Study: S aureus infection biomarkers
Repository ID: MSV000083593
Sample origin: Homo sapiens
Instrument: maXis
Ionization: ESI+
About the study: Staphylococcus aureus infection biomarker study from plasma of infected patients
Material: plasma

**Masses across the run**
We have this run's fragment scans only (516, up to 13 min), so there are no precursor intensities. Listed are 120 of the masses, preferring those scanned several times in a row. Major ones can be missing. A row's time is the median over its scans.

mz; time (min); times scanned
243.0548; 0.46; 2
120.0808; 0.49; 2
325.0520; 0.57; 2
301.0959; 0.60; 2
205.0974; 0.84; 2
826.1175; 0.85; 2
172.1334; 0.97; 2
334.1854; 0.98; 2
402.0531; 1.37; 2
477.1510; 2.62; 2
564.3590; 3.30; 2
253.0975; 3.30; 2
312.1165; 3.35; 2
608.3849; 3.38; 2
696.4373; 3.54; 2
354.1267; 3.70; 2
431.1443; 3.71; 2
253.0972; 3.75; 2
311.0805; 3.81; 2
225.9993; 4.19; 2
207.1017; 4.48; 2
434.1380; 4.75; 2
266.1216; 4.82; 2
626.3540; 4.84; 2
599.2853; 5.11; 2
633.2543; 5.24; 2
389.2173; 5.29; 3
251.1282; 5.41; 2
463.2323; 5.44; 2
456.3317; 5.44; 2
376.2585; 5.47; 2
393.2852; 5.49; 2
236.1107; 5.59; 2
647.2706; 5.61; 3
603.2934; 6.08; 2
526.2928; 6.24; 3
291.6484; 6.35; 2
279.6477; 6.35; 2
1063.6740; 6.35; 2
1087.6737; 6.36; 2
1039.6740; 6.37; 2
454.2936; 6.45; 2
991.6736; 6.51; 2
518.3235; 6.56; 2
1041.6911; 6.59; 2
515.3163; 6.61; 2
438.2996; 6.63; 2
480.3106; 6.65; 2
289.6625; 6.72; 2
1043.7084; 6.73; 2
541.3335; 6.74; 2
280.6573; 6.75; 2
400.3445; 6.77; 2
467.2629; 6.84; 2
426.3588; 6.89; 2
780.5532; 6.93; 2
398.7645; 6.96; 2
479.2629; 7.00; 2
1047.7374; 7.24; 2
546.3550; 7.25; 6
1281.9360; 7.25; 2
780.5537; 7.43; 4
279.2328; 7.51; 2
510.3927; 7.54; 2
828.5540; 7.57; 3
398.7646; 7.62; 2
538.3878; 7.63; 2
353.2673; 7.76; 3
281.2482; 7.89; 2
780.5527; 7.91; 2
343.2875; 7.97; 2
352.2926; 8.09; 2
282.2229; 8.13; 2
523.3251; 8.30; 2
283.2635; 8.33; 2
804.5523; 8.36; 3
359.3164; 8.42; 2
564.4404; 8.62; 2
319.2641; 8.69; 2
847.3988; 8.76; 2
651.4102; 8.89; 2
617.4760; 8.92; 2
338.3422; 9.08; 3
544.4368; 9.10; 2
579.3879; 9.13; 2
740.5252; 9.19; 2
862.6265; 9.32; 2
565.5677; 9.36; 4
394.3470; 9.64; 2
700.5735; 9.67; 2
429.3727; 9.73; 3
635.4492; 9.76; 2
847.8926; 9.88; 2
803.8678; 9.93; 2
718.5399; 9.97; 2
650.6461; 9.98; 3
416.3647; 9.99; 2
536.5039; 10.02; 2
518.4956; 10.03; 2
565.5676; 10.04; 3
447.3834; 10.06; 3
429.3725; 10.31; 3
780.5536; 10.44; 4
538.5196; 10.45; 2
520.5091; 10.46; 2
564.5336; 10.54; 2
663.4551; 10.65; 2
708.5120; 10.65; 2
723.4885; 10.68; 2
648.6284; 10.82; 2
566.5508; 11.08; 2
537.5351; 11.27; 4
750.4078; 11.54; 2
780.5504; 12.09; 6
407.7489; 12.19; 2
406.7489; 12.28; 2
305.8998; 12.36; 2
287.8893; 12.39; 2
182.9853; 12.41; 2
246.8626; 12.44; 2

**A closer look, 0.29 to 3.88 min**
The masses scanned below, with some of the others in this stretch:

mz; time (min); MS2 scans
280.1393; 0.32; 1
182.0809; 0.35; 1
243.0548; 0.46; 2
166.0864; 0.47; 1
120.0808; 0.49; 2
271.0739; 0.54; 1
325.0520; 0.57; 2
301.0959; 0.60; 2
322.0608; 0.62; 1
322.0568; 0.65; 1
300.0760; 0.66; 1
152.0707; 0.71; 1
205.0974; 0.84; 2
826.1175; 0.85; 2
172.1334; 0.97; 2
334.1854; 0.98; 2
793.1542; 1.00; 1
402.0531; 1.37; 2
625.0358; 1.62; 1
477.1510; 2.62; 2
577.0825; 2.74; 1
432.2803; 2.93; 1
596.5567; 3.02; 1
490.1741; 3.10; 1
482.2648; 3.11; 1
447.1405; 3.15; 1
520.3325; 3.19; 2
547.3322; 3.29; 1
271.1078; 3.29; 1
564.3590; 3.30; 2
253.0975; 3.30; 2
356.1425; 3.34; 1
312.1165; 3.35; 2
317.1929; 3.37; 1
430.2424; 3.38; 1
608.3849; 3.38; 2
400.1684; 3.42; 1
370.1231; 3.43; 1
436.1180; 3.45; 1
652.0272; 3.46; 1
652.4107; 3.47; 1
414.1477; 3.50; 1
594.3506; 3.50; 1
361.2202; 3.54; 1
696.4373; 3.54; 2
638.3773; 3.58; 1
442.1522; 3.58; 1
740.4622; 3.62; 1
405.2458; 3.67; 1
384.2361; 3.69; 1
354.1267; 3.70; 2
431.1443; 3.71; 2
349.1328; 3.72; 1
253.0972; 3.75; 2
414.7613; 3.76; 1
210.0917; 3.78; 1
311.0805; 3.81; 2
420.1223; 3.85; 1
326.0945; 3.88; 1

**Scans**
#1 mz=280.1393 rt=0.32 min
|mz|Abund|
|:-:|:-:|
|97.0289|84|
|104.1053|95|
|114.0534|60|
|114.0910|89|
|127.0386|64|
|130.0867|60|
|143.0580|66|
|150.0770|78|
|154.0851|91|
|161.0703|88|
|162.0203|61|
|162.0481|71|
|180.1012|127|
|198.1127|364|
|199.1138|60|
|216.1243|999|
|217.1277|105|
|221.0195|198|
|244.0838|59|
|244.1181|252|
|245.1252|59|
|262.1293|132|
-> C11H22NO7+; most likely C11H21NO7 as [M+H]+. No structure assigned.
Candidates for C11H21NO7 [M+H]+, with the chance of each: CC(C)C(NCC(=O)C(O)C(O)C(O)CO)C(=O)O: 22%; N-(1-Deoxy-1-fructosyl)valine, CC(C)C(NCC1(O)OC(CO)C(O)C1O)C(=O)O: 20%; N-(1-deoxy-fructopyranos-1-yl)-valine betaine, CC(C)C(NCC1(O)OCC(O)C(O)C1O)C(=O)O: 19%; CC(C)C(NC(C=O)C(O)C(O)C(O)CO)C(=O)O: 8%; none of these: 31%

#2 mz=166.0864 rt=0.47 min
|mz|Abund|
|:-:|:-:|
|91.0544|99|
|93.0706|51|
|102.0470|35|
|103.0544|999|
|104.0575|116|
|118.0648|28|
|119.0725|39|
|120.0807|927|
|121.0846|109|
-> Ion formula C9H12NO2+; adduct and structure open.

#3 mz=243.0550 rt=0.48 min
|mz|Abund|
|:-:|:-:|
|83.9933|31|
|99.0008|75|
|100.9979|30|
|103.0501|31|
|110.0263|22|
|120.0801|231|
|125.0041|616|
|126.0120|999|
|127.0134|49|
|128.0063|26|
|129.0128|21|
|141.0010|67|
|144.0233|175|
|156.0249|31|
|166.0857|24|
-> Fragment formulas: 144.0233 C4H6N3OS+, 141.0010 C6H5O2S+, 126.0120 C4H4N3S+, 99.0008 C3H3N2S+. C8H11N4O3S+; most likely C8H10N4O3S as [M+H]+. No structure assigned.
Candidates for C8H10N4O3S [M+H]+, with the chance of each: CON=C(C(=O)NCC=O)c1csc(N)n1: 46%; none of these: 54%

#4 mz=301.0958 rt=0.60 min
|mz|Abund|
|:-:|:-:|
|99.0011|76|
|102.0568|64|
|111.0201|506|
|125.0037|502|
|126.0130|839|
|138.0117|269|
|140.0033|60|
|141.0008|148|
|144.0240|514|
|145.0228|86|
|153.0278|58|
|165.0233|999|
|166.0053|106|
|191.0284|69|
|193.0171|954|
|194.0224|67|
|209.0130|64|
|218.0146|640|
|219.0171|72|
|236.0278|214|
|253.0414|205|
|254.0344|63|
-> Reads as iron adduct ion (FeC9H25O7+).

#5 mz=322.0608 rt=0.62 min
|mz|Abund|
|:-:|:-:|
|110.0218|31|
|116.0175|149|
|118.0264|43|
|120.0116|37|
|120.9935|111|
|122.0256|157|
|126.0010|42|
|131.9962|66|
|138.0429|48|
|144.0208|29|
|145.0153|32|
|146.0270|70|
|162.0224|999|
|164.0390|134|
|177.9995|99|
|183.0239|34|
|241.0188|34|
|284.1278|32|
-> Not annotated.

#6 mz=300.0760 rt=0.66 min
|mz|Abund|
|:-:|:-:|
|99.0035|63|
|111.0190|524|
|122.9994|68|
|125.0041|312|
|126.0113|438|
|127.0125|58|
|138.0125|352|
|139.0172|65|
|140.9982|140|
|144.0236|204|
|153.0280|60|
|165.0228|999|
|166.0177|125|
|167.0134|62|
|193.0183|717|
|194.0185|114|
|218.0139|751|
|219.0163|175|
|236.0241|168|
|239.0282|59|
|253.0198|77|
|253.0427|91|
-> Best ion formula, uncertain: C10H14N5O4S+.

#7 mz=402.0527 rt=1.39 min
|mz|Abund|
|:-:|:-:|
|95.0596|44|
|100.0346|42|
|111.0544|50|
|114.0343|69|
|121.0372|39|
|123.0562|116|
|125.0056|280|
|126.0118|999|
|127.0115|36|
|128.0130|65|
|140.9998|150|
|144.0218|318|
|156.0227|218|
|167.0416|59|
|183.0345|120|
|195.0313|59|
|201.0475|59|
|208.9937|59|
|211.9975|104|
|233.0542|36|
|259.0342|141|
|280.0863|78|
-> [M+H]+ of C13H15N5O6S2; best candidate, uncertain: CON=C(C(=O)NC(C(=O)O)C1NC(C(=O)O)=CCS1)c1csc(N)n1.
Candidates for C13H15N5O6S2 [M+H]+, with the chance of each: CON=C(C(=O)NC(C(=O)O)C1NC(C(=O)O)=CCS1)c1csc(N)n1: 60%; none of these: 40%

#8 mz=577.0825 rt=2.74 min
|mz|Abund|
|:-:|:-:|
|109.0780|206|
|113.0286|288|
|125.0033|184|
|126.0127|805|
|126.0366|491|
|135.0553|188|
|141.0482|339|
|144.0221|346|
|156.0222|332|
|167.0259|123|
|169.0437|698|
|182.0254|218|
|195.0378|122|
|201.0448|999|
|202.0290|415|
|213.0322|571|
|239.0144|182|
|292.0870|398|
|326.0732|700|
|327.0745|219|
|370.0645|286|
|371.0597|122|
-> Assigned ions: 169.0437 C7H9N2OS+, 144.0221 C4H6N3OS+, 126.0366 C6H8NS+, 126.0127 C4H4N3S+. Best ion formula, uncertain: C22H21N6O9S2+.
Candidates for C22H20N6O9S2 [M+H]+, with the chance of each: Nc1nc(C(=NOCC(=O)O)C(=O)NC2C(=O)N3CC(C=Cc4ccc([N+](=O)[O-])cc4)(C(=O)O)CSC23)cs1: 9%; Nc1nc(C(=NOCC(=O)O)C(=O)NC2C(=O)N3CC(C=Cc4ccccc4[N+](=O)[O-])(C(=O)O)CSC23)cs1: 5%; CON=C(C(=O)NC1C(=O)N2C(C(=O)O)=C(COC(=O)C=Cc3cc(=O)c(O)c[nH]3)CSC12)c1csc(N)n1: 4%; none of these: 82%

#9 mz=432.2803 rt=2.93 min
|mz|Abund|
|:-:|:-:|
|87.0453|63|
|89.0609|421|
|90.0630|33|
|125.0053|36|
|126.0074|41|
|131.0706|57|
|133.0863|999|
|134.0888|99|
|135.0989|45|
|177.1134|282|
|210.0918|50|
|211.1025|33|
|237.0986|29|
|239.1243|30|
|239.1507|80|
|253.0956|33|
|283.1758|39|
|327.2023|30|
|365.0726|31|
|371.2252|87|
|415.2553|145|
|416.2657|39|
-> [M+NH4]+ of C18H38O10, probably Nonaethylene glycol, OCCOCCOCCOCCOCCOCCOCCOCCOCCO.
Candidates for C18H38O10 [M+NH4]+, with the chance of each: Nonaethylene glycol, OCCOCCOCCOCCOCCOCCOCCOCCOCCO: 84%; none of these: 16%

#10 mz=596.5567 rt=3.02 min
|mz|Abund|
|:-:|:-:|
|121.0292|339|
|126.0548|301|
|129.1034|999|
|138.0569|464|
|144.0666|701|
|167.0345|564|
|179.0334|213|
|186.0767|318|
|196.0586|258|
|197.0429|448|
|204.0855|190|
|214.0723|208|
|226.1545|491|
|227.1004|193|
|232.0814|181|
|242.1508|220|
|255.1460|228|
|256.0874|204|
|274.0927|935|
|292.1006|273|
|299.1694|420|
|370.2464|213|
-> Low-mass fragments fit 144.0666 C6H10NO3+, 129.1034 C6H13N2O+.

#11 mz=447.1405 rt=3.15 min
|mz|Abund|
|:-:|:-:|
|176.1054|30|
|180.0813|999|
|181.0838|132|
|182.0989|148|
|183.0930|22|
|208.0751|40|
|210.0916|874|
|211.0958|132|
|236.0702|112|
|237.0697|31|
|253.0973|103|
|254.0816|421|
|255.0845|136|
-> [M+H]+ of C21H22N2O9; a weak lead is NC(=O)N1c2ccccc2C(O)C(OC2OC(C(=O)O)C(O)C(O)C2O)c2ccccc21 or something close to it.

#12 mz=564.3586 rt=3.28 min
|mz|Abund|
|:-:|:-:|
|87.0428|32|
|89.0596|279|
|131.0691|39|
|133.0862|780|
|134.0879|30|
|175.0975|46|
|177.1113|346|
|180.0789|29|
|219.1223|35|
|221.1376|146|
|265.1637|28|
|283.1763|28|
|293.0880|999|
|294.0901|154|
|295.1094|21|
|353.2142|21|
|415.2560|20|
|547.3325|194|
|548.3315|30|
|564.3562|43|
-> [M+NH4]+ of C24H50O13, probably dodecaethylene glycol, OCCOCCOCCOCCOCCOCCOCCOCCOCCOCCOCCOCCO. A better scan would help confirm this.
Candidates for C24H50O13 [M+NH4]+, with the chance of each: dodecaethylene glycol, OCCOCCOCCOCCOCCOCCOCCOCCOCCOCCOCCOCCO: 73%; OCCOCCOCCOCCOCCOCCCCOCCOCCOCCOCCOCCOO: 5%; COC(COCCOCCOCCOCCOCCOCCOCCOCCOCCOCCO)OC: 4%; none of these: 18%

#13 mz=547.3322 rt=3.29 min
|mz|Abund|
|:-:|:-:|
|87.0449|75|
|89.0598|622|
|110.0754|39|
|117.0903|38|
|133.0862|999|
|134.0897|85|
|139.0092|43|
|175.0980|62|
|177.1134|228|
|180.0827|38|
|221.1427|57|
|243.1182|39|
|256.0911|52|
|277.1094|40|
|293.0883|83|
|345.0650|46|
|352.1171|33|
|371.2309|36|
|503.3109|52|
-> Comes out with scan 12, and the two masses fit one molecule, C24H50O13, as [M+NH4]+ there and [M+H]+ here. [M+H]+ of C24H50O13; best candidate, uncertain: dodecaethylene glycol, OCCOCCOCCOCCOCCOCCOCCOCCOCCOCCOCCOCCO.
Candidates for C24H50O13 [M+H]+, with the chance of each: dodecaethylene glycol, OCCOCCOCCOCCOCCOCCOCCOCCOCCOCCOCCOCCO: 68%; none of these: 32%

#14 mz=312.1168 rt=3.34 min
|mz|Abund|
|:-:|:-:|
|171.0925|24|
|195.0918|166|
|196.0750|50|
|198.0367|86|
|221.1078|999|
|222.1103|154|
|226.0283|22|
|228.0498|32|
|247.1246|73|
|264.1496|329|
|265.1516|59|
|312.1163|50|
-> Fragment formulas: 264.1496 C17H18N3+, 221.1078 C15H13N2+, 198.0367 C12H8NS+, 195.0918 C13H11N2+. [M+H]+ of C17H17N3OS, probably 6-piperazin-1-ylbenzo[b][1,4]benzothiazepine 11-oxide, O=S1c2ccccc2N=C(N2CCNCC2)c2ccccc21. Class: Benzothiazepines.
Candidates for C17H17N3OS [M+H]+, with the chance of each: 6-piperazin-1-ylbenzo[b][1,4]benzothiazepine 11-oxide, O=S1c2ccccc2N=C(N2CCNCC2)c2ccccc21: 77%; none of these: 23%

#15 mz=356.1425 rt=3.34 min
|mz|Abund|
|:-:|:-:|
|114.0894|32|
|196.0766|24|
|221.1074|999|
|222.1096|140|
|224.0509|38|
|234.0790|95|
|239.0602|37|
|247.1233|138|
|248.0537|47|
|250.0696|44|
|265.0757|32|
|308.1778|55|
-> Assigned ions: 247.1233 C17H15N2+, 221.1074 C15H13N2+. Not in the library, but it fragments like Quetiapine Sulfoxide ([O-][S+]1c2ccccc2N=C(N2CCN(CCOCCO)CC2)c2ccccc21) offset by -44.0262 = -C2H4O. Formula C19H21N3O2S, [M+H]+. Treat the relationship as a lead only.

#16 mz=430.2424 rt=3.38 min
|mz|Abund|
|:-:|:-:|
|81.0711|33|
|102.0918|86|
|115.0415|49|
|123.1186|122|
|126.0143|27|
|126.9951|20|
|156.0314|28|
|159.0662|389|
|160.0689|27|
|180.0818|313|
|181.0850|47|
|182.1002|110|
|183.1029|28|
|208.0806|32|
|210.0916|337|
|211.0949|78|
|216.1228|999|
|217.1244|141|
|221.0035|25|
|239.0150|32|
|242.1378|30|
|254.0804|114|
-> Assigned product ions: 216.1228 C10H18NO4+, 210.0916 C14H12NO+, 159.0662 C7H11O4+. [M+H]+ of C21H35NO8, probably COC(=O)CCC(=O)OCCN1C(C)(C)CC(OC(=O)CCC(=O)OC)CC1(C)C.
Candidates for C21H35NO8 [M+H]+, with the chance of each: COC(=O)CCC(=O)OCCN1C(C)(C)CC(OC(=O)CCC(=O)OC)CC1(C)C: 73%; none of these: 27%

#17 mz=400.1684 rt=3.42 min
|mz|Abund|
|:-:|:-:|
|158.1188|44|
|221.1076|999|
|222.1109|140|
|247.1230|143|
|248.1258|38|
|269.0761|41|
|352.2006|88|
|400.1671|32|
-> Level 2: Quetiapine Sulfoxide | C21H25N3O3S | [M+H]+ | [O-][S+]1c2ccccc2N=C(N2CCN(CCOCCO)CC2)c2ccccc21

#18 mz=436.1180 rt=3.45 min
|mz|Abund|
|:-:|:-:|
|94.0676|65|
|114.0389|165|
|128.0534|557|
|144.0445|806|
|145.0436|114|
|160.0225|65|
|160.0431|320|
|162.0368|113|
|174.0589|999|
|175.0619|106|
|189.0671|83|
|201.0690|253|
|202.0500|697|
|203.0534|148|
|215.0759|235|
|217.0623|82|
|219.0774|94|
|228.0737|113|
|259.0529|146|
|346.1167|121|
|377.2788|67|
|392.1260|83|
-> C19H22N3O7S+; most likely C19H21N3O7S as [M+H]+. No structure assigned.
Candidates for C19H21N3O7S [M+H]+, with the chance of each: CC1(C)SC(C(NC(=O)c2c(-c3ccccc3)noc2CO)C(=O)O)NC1C(=O)O (in silico): 12%; CC1(C)SC(C(NC(=O)c2c(CC(=O)O)[nH]c3ccccc23)C(=O)O)NC1C(=O)O (in silico): 7%; none of these: 81%

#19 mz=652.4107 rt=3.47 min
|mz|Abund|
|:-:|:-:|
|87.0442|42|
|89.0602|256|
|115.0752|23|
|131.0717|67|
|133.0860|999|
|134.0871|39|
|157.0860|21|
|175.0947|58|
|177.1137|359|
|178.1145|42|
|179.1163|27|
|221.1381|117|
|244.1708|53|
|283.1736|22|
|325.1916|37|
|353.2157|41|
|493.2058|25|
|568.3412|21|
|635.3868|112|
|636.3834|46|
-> [M+NH4]+ of C28H58O15, probably HO-PEG14-OH, OCCOCCOCCOCCOCCOCCOCCOCCOCCOCCOCCOCCOCCOCCO.
Candidates for C28H58O15 [M+NH4]+, with the chance of each: HO-PEG14-OH, OCCOCCOCCOCCOCCOCCOCCOCCOCCOCCOCCOCCOCCOCCO: 84%; none of these: 16%

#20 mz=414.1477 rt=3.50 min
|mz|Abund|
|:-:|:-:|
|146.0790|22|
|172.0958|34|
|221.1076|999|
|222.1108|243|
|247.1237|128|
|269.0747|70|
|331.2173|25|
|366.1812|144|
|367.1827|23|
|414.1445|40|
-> Assigned ions: 366.1812 C21H24N3O3+, 247.1237 C17H15N2+, 221.1076 C15H13N2+. Level 3: related to the [M+H]+ ion of Quetiapine Sulfoxide, [O-][S+]1c2ccccc2N=C(N2CCN(CCOCCO)CC2)c2ccccc21, with +O -H2 (+13.9793 Da). That gives C21H23N3O4S ([M+H]+). Likely change: CH2 oxidized to a carbonyl. The scaffold is a hypothesis.

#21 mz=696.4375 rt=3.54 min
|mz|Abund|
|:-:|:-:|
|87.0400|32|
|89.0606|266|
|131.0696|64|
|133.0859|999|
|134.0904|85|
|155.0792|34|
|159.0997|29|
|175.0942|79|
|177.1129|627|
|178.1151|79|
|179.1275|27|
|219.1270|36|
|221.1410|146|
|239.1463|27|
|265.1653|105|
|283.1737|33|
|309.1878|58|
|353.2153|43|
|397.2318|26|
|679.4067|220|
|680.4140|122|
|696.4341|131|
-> [M+NH4]+ of C30H62O16, probably HO-PEG15-OH, OCCOCCOCCOCCOCCOCCOCCOCCOCCOCCOCCOCCOCCOCCOCCO.
Candidates for C30H62O16 [M+NH4]+, with the chance of each: HO-PEG15-OH, OCCOCCOCCOCCOCCOCCOCCOCCOCCOCCOCCOCCOCCOCCOCCO: 74%; none of these: 26%

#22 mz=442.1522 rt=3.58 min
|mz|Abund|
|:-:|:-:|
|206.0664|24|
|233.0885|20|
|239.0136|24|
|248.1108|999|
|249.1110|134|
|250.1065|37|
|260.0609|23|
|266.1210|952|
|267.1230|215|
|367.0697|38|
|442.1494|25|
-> Mass differences fit C6H8O6 to 266.1210.

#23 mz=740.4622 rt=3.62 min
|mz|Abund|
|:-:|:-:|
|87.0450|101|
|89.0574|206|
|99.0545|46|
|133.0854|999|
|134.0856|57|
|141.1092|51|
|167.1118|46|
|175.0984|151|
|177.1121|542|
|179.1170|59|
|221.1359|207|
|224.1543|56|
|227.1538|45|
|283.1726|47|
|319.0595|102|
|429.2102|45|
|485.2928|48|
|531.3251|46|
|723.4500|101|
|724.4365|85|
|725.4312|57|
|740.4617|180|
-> [M+NH4]+ of C32H66O17; best candidate, uncertain: HO-PEG16-OH, OCCOCCOCCOCCOCCOCCOCCOCCOCCOCCOCCOCCOCCOCCOCCOCCO. Class: Organooxygen compounds. A better scan would help confirm this.
Candidates for C32H66O17 [M+NH4]+, with the chance of each: HO-PEG16-OH, OCCOCCOCCOCCOCCOCCOCCOCCOCCOCCOCCOCCOCCOCCOCCOCCO: 56%; none of these: 44%

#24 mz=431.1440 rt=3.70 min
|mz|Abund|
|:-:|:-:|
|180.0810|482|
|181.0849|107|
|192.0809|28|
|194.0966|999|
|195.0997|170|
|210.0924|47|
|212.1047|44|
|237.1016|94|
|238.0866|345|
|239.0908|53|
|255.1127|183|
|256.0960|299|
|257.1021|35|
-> Likely NC(=O)N1c2ccccc2CC(OC2OC(C(=O)O)C(O)C(O)C2O)c2ccccc21 or a close isomer (C21H22N2O8, [M+H]+).

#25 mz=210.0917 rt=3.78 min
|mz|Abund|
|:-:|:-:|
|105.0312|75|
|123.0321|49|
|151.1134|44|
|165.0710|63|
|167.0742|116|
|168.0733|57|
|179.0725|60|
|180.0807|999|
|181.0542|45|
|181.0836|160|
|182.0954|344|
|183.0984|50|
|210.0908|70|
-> Best ion formula, uncertain: C14H12NO+. This spectrum alone may not be enough to confirm it.
Candidates for C14H11NO [M+H]+, with the chance of each: 9,10-dihydroacridine-9-carbaldehyde, O=CC1c2ccccc2Nc2ccccc21: 10%; none of these: 90%

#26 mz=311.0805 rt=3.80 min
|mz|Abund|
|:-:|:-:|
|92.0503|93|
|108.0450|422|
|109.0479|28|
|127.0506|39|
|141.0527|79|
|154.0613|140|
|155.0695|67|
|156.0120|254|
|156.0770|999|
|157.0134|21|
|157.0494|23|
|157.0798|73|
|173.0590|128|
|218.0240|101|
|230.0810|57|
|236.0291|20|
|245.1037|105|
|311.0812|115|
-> Fragment formulas: 245.1037 C12H13N4O2+, 218.0240 C6H8N3O4S+, 156.0770 C6H10N3O2+, 156.0120 C6H6NO2S+, 154.0613 C6H8N3O2+, 108.0450 C6H6NO+. [M+H]+ of C12H14N4O4S, probably Sulfadimethoxine, COc1cc(NS(=O)(=O)c2ccc(N)cc2)nc(OC)n1. Class: Benzene and substituted derivatives.
Candidates for C12H14N4O4S [M+H]+, with the chance of each: Sulfadimethoxine, COc1cc(NS(=O)(=O)c2ccc(N)cc2)nc(OC)n1: 78%; sulphamoprine, COc1cc(OC)nc(NS(=O)(=O)c2ccc(N)cc2)n1: 9%; Sulfadoxine, COc1ncnc(NS(=O)(=O)c2ccc(N)cc2)c1OC: 5%; none of these: 8%

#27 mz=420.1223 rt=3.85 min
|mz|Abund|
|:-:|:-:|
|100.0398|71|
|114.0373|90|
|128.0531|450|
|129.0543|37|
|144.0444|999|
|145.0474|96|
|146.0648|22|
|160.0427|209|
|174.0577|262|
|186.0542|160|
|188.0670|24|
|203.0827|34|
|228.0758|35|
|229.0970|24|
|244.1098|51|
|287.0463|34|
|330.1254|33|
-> Fragment formulas: 144.0444 C9H6NO+, 128.0531 C6H10NS+. [M+H]+ of C19H21N3O6S, probably Cc1onc(-c2ccccc2)c1C(=O)NC(C(=O)O)C1NC(C(=O)O)C(C)(C)S1. Class: Carboxylic acids and derivatives.
Candidates for C19H21N3O6S [M+H]+, with the chance of each: Cc1onc(-c2ccccc2)c1C(=O)NC(C(=O)O)C1NC(C(=O)O)C(C)(C)S1: 86%; none of these: 14%

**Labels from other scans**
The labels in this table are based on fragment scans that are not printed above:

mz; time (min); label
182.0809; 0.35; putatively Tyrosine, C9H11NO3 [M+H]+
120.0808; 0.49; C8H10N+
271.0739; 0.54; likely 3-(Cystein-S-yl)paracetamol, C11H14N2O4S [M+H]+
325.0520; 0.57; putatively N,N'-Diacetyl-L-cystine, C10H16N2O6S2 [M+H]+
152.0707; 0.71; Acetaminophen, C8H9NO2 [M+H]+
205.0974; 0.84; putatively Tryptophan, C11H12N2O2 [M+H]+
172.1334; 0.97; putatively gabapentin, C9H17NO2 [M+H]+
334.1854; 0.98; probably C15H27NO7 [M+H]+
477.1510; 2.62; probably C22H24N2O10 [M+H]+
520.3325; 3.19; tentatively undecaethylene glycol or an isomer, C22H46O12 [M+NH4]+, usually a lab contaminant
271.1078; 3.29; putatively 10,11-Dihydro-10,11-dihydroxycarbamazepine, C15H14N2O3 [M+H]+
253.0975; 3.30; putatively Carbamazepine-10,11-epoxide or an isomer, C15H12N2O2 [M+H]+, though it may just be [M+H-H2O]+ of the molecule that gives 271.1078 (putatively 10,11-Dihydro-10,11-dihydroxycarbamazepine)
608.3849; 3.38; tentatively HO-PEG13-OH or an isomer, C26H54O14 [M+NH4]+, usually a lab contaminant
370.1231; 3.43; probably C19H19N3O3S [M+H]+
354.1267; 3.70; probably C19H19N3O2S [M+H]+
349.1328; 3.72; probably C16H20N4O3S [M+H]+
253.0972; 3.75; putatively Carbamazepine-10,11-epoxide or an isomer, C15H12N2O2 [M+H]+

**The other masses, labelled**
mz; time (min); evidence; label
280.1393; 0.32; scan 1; probably C11H21NO7 [M+H]+
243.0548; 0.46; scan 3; probably C8H10N4O3S [M+H]+
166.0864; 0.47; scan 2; C9H12NO2+
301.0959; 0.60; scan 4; probably an iron adduct ion
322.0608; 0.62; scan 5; unlabelled
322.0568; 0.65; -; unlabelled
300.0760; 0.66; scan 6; tentatively C10H14N5O4S+
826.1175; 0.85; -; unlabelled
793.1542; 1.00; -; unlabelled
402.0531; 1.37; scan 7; tentatively CON=C(C(=O)NC(C(=O)O)C1NC(C(=O)O)=CCS1)c1csc(N)n1, C13H15N5O6S2 [M+H]+
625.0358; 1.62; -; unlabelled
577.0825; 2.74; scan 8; tentatively C22H21N6O9S2+
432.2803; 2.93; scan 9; likely Nonaethylene glycol, C18H38O10 [M+NH4]+, usually a lab contaminant
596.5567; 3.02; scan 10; unlabelled
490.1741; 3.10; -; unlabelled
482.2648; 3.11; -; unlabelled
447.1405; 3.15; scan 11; tentatively NC(=O)N1c2ccccc2C(O)C(OC2OC(C(=O)O)C(O)C(O)C2O)c2ccccc21 or an isomer, C21H22N2O9 [M+H]+
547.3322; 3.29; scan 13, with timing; probably [M+H]+ of the molecule that gives 564.3590 (likely dodecaethylene glycol), usually a lab contaminant
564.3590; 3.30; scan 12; likely dodecaethylene glycol, C24H50O13 [M+NH4]+, usually a lab contaminant
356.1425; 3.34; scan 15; probably C19H21N3O2S [M+H]+
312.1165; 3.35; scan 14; likely 6-piperazin-1-ylbenzo[b][1,4]benzothiazepine 11-oxide, C17H17N3OS [M+H]+
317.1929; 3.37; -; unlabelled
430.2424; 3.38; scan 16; likely COC(=O)CCC(=O)OCCN1C(C)(C)CC(OC(=O)CCC(=O)OC)CC1(C)C, C21H35NO8 [M+H]+, usually a lab contaminant
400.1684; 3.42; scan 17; putatively Quetiapine Sulfoxide, C21H25N3O3S [M+H]+
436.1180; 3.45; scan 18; probably C19H21N3O7S [M+H]+
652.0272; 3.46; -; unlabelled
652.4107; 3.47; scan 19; likely HO-PEG14-OH, C28H58O15 [M+NH4]+, usually a lab contaminant
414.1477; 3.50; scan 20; probably C21H23N3O4S [M+H]+
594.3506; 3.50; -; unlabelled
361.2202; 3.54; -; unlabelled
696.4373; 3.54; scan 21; likely HO-PEG15-OH, C30H62O16 [M+NH4]+, usually a lab contaminant
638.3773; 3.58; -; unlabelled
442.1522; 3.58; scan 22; unlabelled
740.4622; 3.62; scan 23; tentatively HO-PEG16-OH, C32H66O17 [M+NH4]+, usually a lab contaminant
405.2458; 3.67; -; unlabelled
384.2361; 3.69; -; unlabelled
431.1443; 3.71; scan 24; likely NC(=O)N1c2ccccc2CC(OC2OC(C(=O)O)C(O)C(O)C2O)c2ccccc21 or an isomer, C21H22N2O8 [M+H]+
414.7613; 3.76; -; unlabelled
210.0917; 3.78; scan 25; tentatively C14H12NO+
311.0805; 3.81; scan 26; likely Sulfadimethoxine, C12H14N4O4S [M+H]+, often an added standard
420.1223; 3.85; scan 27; likely Cc1onc(-c2ccccc2)c1C(=O)NC(C(=O)O)C1NC(C(=O)O)C(C)(C)S1, C19H21N3O6S [M+H]+
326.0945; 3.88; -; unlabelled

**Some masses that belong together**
- At 3.30 min, 2 masses probably come from one molecule, likely dodecaethylene glycol (C24H50O13), usually a lab contaminant: 564.3590 [M+NH4]+ and 547.3322 [M+H]+.